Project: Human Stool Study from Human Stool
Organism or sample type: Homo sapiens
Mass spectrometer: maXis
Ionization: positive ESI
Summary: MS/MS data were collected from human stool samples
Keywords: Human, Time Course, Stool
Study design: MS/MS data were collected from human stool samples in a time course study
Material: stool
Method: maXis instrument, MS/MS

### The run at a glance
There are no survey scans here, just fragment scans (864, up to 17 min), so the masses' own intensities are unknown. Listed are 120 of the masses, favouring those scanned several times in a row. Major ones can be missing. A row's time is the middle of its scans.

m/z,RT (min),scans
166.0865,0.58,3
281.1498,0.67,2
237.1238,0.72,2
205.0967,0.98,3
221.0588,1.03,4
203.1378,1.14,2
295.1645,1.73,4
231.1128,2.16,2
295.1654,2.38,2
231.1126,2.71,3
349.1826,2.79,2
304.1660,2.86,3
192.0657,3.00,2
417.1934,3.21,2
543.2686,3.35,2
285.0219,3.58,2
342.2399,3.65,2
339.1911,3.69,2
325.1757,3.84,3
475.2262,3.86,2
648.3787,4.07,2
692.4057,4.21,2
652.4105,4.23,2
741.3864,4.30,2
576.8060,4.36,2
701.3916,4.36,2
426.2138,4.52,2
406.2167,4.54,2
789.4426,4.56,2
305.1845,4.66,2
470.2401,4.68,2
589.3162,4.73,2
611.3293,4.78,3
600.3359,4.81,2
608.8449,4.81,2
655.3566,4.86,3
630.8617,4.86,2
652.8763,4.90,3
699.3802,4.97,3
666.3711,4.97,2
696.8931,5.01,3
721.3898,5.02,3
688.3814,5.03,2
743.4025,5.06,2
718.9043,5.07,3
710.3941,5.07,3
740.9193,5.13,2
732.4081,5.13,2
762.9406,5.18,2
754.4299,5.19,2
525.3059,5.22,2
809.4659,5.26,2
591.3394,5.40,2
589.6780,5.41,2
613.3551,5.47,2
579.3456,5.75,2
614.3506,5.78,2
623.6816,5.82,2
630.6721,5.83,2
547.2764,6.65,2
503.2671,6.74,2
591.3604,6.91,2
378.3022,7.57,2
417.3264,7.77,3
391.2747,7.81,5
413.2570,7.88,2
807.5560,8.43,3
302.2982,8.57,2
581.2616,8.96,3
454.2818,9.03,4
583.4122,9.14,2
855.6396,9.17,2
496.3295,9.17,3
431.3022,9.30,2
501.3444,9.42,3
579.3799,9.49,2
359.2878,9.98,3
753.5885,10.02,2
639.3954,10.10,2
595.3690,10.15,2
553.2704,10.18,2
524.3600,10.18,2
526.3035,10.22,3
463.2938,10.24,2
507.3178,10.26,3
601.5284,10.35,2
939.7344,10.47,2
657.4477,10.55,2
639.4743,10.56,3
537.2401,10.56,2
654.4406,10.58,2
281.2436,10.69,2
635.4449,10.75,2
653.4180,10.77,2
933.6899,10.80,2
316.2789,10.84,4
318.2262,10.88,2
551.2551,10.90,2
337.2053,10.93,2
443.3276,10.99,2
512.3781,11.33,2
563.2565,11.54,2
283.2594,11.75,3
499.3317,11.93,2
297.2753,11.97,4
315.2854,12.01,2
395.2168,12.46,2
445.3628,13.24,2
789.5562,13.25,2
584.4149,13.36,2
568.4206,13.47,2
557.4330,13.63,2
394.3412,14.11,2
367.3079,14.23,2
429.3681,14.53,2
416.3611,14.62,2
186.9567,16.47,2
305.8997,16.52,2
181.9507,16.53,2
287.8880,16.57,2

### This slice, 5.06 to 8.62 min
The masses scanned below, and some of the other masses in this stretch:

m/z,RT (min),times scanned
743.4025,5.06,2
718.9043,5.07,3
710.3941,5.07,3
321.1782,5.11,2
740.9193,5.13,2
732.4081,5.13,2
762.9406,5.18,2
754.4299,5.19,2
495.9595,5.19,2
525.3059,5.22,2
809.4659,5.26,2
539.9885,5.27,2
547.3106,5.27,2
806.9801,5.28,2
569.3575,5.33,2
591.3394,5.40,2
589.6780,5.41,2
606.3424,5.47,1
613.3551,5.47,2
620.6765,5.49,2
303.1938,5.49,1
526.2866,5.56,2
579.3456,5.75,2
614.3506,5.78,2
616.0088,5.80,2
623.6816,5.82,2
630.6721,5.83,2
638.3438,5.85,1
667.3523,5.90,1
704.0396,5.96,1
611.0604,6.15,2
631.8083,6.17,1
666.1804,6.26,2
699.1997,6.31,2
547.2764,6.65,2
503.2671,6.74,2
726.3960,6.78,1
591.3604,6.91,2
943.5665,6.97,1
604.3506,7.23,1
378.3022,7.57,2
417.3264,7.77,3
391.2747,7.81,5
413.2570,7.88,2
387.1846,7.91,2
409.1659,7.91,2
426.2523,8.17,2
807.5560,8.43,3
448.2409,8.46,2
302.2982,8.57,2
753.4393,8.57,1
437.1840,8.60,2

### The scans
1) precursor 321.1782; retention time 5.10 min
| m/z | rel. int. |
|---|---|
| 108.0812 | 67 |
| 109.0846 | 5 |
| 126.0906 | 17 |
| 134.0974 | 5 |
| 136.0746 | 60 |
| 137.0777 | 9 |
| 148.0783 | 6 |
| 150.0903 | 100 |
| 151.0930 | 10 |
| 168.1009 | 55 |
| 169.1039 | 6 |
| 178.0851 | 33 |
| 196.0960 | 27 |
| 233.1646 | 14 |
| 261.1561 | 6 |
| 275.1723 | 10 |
Ion C17H25N2O4+, likely [M+H]+ of C17H24N2O4; structure open. (p = 0.89).
Peak formulas, by exact mass:
108.0812 = C7H10N+
126.0906 = C7H12NO+
134.0974 = C9H12N+
136.0746 = C8H10NO+
150.0903 = C9H12NO+
168.1009 = C9H14NO2+
178.0851 = C10H12NO2+
196.0960 = C10H14NO3+
233.1646 = C14H21N2O+ loss of C3H4O3
275.1723 = C16H23N2O2+ loss of CH2O2

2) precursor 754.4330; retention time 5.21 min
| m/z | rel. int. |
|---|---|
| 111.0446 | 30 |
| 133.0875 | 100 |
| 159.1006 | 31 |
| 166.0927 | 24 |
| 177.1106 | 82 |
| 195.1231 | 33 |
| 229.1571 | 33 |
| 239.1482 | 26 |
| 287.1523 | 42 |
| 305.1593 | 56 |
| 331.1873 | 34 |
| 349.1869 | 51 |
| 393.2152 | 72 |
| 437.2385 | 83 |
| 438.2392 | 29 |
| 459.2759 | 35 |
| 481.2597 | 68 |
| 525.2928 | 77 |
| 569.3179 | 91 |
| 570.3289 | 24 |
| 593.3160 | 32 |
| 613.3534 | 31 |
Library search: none. Tentative formulas, best first: C39H64NO13+ 0.14.

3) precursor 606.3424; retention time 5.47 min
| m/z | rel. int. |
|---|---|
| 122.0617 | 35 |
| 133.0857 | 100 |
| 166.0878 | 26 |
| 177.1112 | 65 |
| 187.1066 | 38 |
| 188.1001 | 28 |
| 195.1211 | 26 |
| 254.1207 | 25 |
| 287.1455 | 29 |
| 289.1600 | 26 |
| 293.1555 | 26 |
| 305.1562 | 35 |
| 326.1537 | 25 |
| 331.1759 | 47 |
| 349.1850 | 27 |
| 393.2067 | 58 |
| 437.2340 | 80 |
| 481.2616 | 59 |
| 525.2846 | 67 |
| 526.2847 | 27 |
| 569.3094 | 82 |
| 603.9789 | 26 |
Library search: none. No confident formula.

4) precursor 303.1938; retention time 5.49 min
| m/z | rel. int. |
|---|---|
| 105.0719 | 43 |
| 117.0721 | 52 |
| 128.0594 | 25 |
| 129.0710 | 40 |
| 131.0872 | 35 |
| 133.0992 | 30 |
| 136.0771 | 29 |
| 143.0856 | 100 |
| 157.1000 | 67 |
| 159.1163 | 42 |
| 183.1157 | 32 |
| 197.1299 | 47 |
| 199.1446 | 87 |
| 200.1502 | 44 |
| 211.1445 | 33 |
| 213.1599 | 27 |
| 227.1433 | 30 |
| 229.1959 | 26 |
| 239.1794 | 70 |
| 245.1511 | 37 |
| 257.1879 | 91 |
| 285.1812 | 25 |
The ion is C19H27O3+. (p = 1.00).
Peak formulas, by exact mass:
129.0710 = C10H9+
131.0872 = C10H11+
143.0856 = C11H11+
157.1000 = C12H13+
159.1163 = C12H15+
183.1157 = C14H15+
227.1433 = C16H19O+ loss of C3H8O2
229.1959 = C17H25+ loss of C2H2O3
239.1794 = C18H23+ loss of CH2O2 + H2O
245.1511 = C16H21O2+ loss of C3H6O
257.1879 = C18H25O+ loss of CH2O2

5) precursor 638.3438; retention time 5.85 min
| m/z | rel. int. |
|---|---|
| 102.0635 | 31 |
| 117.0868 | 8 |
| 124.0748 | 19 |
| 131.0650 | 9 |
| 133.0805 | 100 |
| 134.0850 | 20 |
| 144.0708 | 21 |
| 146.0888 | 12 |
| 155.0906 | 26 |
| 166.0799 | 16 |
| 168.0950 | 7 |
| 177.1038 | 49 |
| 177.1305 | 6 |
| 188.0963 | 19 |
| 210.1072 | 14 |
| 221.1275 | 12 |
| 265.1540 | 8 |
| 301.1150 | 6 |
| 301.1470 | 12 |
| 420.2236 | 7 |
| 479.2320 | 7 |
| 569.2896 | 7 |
Best formula C37H41F2N7O as [M+H]+; not identified further.
Peak formulas, by exact mass:
124.0748 = C7H10NO+
131.0650 = C7H9F2+
133.0805 = C7H11F2+
166.0799 = C5H10F2N3O+
177.1038 = C10H13N2O+
188.0963 = C6H11FN5O+
210.1072 = C12H14F2N+
265.1540 = C15H19F2N2+
569.2896 = C33H35F2N6O+ loss of C4H7N

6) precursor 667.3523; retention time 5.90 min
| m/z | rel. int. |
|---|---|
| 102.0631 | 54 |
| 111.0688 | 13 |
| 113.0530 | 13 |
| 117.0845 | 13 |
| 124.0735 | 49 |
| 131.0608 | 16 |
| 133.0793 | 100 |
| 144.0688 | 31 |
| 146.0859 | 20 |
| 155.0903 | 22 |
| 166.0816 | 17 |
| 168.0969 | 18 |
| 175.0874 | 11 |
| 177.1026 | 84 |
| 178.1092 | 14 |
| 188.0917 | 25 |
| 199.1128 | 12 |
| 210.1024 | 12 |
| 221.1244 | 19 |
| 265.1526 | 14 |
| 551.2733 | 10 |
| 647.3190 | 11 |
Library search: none. No confident formula.

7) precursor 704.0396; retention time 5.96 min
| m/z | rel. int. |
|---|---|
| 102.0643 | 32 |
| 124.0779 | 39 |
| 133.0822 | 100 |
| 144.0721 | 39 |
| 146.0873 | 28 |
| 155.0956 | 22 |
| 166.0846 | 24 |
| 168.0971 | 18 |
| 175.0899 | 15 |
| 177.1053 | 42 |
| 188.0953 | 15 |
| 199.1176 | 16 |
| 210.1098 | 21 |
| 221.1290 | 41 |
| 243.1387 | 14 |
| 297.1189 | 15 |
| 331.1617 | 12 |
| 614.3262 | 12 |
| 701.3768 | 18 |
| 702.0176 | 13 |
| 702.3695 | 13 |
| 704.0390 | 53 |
Best formula C18H20FN7O18P2 as [M+H]+; not identified further.
Peak formulas, by exact mass:
124.0779 = C4H11FNO2+
168.0971 = C4H14N3O4+
704.0390 = C18H21FN7O18P2+ precursor

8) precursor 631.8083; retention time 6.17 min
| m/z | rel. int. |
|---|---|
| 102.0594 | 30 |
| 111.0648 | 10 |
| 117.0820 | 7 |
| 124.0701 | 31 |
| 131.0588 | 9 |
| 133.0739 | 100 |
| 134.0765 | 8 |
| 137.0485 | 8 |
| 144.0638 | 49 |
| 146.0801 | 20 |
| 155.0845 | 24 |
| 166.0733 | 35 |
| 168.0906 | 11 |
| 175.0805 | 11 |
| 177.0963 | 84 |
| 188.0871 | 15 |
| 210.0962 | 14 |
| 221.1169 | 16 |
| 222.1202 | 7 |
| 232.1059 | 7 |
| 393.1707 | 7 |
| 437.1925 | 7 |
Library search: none. No confident formula. Low-mass fragments fit 146.0801 C6H12NO3+, 111.0648 C4H7N4+.

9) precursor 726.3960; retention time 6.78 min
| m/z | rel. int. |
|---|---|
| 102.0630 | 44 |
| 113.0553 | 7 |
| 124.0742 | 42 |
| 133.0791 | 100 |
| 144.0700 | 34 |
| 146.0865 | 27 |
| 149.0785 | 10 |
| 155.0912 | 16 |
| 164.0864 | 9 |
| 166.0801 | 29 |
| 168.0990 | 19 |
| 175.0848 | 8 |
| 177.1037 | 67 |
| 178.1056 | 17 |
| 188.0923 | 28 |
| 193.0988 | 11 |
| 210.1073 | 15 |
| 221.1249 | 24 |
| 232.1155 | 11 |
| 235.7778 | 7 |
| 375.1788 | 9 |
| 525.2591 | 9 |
Formula only (level 4): C41H49F2N7O3, [M+H]+.
Peak formulas, by exact mass:
133.0791 = C5H10FN2O+

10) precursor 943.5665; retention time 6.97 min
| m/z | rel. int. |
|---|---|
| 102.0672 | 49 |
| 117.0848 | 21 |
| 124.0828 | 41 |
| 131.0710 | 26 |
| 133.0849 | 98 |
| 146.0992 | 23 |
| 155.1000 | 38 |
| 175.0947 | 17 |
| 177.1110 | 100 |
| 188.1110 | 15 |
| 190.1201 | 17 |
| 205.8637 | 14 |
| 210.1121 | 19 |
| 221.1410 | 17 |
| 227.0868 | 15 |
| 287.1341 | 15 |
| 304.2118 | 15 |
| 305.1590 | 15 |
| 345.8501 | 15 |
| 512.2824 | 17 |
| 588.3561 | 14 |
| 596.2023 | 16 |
Tentatively OCCOCCOCCOCCOCCOCCOCCOCCOCCOCCOCCOCCOCCOCCOCCOCCOCCOCCOCCOCCOCCO (C42H86O22, [M+H]+). (p = 0.67).
Possible structures for C42H86O22 [M+H]+ (probability):
OCCOCCOCCOCCOCCOCCOCCOCCOCCOCCOCCOCCOCCOCCOCCOCCOCCOCCOCCOCCOCCO, p=0.67
other, p=0.33
Peak formulas, by exact mass:
131.0710 = C6H11O3+
133.0849 = C6H13O3+
175.0947 = C8H15O4+
177.1110 = C8H17O4+
221.1410 = C10H21O5+
227.0868 = C18H11+
287.1341 = C10H23O9+
305.1590 = C14H25O7+

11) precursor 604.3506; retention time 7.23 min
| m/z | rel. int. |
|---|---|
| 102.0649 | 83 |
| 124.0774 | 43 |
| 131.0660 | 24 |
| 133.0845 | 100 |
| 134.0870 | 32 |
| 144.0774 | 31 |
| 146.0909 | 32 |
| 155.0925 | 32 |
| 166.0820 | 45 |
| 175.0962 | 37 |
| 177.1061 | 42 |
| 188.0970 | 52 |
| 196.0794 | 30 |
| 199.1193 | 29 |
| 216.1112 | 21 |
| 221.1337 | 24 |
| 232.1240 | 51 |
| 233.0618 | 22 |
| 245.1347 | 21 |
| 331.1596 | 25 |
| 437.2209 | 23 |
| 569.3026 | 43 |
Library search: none. No confident formula. Low-mass fragments fit 146.0909 C5H12N3O2+, 124.0774 C7H10NO+.

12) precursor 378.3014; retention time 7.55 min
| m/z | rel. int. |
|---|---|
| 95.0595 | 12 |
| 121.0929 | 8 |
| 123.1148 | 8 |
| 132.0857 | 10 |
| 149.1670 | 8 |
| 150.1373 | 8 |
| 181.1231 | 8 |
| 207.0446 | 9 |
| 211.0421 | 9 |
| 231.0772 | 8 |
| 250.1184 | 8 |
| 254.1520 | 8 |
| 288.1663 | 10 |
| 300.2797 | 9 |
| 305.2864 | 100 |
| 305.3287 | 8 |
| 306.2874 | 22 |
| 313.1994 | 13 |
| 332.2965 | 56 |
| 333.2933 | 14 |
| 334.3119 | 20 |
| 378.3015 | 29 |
Best ion formula, uncertain: C23H40NO3+. (p = 0.66).
Peak formulas, by exact mass:
181.1231 = C11H17O2+
305.2864 = C21H37O+ loss of C2H3NO2
332.2965 = C22H38NO+ loss of CH2O2
334.3119 = C22H40NO+ loss of CO2
378.3015 = C23H40NO3+ precursor

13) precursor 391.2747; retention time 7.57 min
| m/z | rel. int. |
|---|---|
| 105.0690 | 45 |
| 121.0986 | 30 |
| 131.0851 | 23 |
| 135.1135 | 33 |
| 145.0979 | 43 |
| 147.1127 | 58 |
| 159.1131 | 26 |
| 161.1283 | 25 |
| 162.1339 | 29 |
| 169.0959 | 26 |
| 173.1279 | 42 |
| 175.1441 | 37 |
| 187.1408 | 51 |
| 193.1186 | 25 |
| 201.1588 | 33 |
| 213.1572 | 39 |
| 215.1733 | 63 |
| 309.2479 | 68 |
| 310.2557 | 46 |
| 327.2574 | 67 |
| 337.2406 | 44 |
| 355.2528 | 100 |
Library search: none. No confident formula. Neutral losses: 2 H2O to 355.2528, 3 H2O to 337.2406, CH2O2 + H2O to 327.2574.

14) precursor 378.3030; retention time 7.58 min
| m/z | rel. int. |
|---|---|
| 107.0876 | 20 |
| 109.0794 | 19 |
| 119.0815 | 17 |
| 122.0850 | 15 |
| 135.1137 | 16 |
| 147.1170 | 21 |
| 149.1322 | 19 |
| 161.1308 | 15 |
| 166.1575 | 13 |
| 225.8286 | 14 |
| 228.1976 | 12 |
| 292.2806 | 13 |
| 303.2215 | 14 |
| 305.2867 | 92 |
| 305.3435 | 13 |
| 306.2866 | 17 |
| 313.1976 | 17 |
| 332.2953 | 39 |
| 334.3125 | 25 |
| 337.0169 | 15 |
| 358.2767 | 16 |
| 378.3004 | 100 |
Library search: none. Tentative formulas, best first: C23H40NO3+ 0.36. Neutral losses: CO2 to 334.3125, CH2O2 to 332.2953.

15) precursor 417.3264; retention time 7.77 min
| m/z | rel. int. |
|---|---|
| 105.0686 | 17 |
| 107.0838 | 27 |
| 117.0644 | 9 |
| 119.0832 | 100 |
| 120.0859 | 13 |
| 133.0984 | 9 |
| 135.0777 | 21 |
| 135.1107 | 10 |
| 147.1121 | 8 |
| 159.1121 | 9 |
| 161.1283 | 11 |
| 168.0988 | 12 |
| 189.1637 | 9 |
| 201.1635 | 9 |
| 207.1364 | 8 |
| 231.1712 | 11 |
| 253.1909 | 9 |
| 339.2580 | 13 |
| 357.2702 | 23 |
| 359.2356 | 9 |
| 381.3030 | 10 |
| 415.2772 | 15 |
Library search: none. No confident formula. Neutral losses: 2 H2O to 381.3030. Low-mass fragments fit 117.0644 C4H9N2O2+.

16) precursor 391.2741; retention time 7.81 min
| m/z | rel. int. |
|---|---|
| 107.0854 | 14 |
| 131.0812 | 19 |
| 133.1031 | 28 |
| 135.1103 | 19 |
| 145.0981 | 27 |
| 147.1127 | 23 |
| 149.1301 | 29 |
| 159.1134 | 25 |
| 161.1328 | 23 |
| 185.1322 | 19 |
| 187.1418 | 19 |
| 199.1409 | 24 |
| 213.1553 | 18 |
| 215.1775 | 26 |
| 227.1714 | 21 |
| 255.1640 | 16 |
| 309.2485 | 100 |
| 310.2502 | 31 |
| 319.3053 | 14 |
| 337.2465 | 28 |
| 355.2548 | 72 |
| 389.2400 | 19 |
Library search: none. No confident formula. Neutral losses: 2 H2O to 355.2548.

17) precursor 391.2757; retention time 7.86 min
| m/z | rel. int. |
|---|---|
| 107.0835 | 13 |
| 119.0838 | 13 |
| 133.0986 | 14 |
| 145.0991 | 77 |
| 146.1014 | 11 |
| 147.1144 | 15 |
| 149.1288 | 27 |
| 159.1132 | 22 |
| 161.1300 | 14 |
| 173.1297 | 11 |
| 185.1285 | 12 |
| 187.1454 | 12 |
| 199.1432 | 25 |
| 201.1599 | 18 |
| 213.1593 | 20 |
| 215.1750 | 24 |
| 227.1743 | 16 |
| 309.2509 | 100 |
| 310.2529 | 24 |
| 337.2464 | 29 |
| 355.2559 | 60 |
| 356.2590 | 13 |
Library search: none. Tentative formulas, best first: C19H39N2O6+ 0.17. Neutral losses: 2 H2O to 355.2559, 3 H2O to 337.2464.

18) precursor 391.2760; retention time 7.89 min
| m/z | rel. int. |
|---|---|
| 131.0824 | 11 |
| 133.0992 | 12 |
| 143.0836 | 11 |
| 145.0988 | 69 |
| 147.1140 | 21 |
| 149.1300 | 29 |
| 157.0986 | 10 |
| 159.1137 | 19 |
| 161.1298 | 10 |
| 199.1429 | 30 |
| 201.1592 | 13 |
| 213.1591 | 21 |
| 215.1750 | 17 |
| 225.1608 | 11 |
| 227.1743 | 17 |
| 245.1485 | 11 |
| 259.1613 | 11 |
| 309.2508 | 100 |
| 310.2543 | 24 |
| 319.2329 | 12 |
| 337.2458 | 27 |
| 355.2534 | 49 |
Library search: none. No confident formula. Neutral losses: 2 H2O to 355.2534, 3 H2O to 337.2458.

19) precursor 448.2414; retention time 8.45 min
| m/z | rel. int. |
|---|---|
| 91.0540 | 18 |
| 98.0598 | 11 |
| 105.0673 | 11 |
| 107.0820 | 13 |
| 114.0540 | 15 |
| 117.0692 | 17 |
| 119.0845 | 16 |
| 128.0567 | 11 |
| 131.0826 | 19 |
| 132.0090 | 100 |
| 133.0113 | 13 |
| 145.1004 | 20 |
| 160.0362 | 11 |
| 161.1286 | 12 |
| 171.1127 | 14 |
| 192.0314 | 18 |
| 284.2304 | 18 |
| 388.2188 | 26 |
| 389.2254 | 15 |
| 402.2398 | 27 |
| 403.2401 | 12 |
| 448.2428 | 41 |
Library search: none. Tentative formulas, best first: C23H34N3O6+ 0.14. Neutral losses: CH2O2 to 402.2398, C2H4O2 to 388.2188.

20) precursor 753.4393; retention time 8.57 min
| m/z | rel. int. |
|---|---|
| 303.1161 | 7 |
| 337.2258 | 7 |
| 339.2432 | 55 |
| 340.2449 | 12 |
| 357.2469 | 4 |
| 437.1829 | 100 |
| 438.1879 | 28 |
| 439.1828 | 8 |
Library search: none. No confident formula.

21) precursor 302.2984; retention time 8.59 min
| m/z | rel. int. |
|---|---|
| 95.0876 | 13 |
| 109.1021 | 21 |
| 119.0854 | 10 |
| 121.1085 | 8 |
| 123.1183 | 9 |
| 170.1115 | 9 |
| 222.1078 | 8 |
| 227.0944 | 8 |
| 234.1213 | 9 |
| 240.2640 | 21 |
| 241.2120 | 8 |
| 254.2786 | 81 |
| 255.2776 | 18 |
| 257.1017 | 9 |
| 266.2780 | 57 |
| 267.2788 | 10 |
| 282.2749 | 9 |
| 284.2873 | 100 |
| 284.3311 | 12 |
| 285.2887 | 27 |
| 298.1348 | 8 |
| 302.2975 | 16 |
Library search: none. No confident formula. Neutral losses: H2O to 284.2873, 2 H2O to 266.2780.

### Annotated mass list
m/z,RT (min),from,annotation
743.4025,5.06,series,"likely a PEG-type polymer or detergent, in a series 44.026 Da apart in neutral mass"
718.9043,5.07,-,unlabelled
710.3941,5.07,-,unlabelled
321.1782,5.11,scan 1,probably C17H24N2O4 [M+H]+
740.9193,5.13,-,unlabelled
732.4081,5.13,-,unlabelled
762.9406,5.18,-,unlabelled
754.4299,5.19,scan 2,unlabelled
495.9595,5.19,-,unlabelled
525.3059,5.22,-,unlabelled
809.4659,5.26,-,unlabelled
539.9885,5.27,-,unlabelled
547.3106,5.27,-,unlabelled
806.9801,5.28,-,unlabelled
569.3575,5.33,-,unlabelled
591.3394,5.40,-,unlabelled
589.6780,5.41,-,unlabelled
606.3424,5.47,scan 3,unlabelled
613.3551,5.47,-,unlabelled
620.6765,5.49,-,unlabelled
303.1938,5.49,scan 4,C19H27O3+
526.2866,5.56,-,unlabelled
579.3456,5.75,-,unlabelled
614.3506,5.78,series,"likely a PEG-type polymer or detergent, in a series 44.026 Da apart in neutral mass"
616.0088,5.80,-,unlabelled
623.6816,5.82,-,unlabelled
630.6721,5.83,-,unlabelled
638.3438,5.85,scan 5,probably C37H41F2N7O [M+H]+
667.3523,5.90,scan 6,unlabelled
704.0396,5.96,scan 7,probably C18H20FN7O18P2 [M+H]+
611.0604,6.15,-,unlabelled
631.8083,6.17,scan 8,unlabelled
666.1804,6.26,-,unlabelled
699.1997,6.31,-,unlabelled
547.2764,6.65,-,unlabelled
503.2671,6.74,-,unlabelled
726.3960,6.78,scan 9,probably C41H49F2N7O3 [M+H]+
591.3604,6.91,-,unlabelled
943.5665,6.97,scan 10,"tentatively OCCOCCOCCOCCOCCOCCOCCOCCOCCOCCOCCOCCOCCOCCOCCOCCOCCOCCOCCOCCOCCO, C42H86O22 [M+H]+, usually a lab contaminant"
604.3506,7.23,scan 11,unlabelled
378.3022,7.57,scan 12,tentatively C23H40NO3+
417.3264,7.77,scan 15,unlabelled
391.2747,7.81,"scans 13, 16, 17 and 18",unlabelled
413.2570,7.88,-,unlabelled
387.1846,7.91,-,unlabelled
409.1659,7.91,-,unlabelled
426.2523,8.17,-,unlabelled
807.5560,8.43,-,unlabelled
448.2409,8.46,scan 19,unlabelled
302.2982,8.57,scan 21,unlabelled
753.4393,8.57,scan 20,unlabelled
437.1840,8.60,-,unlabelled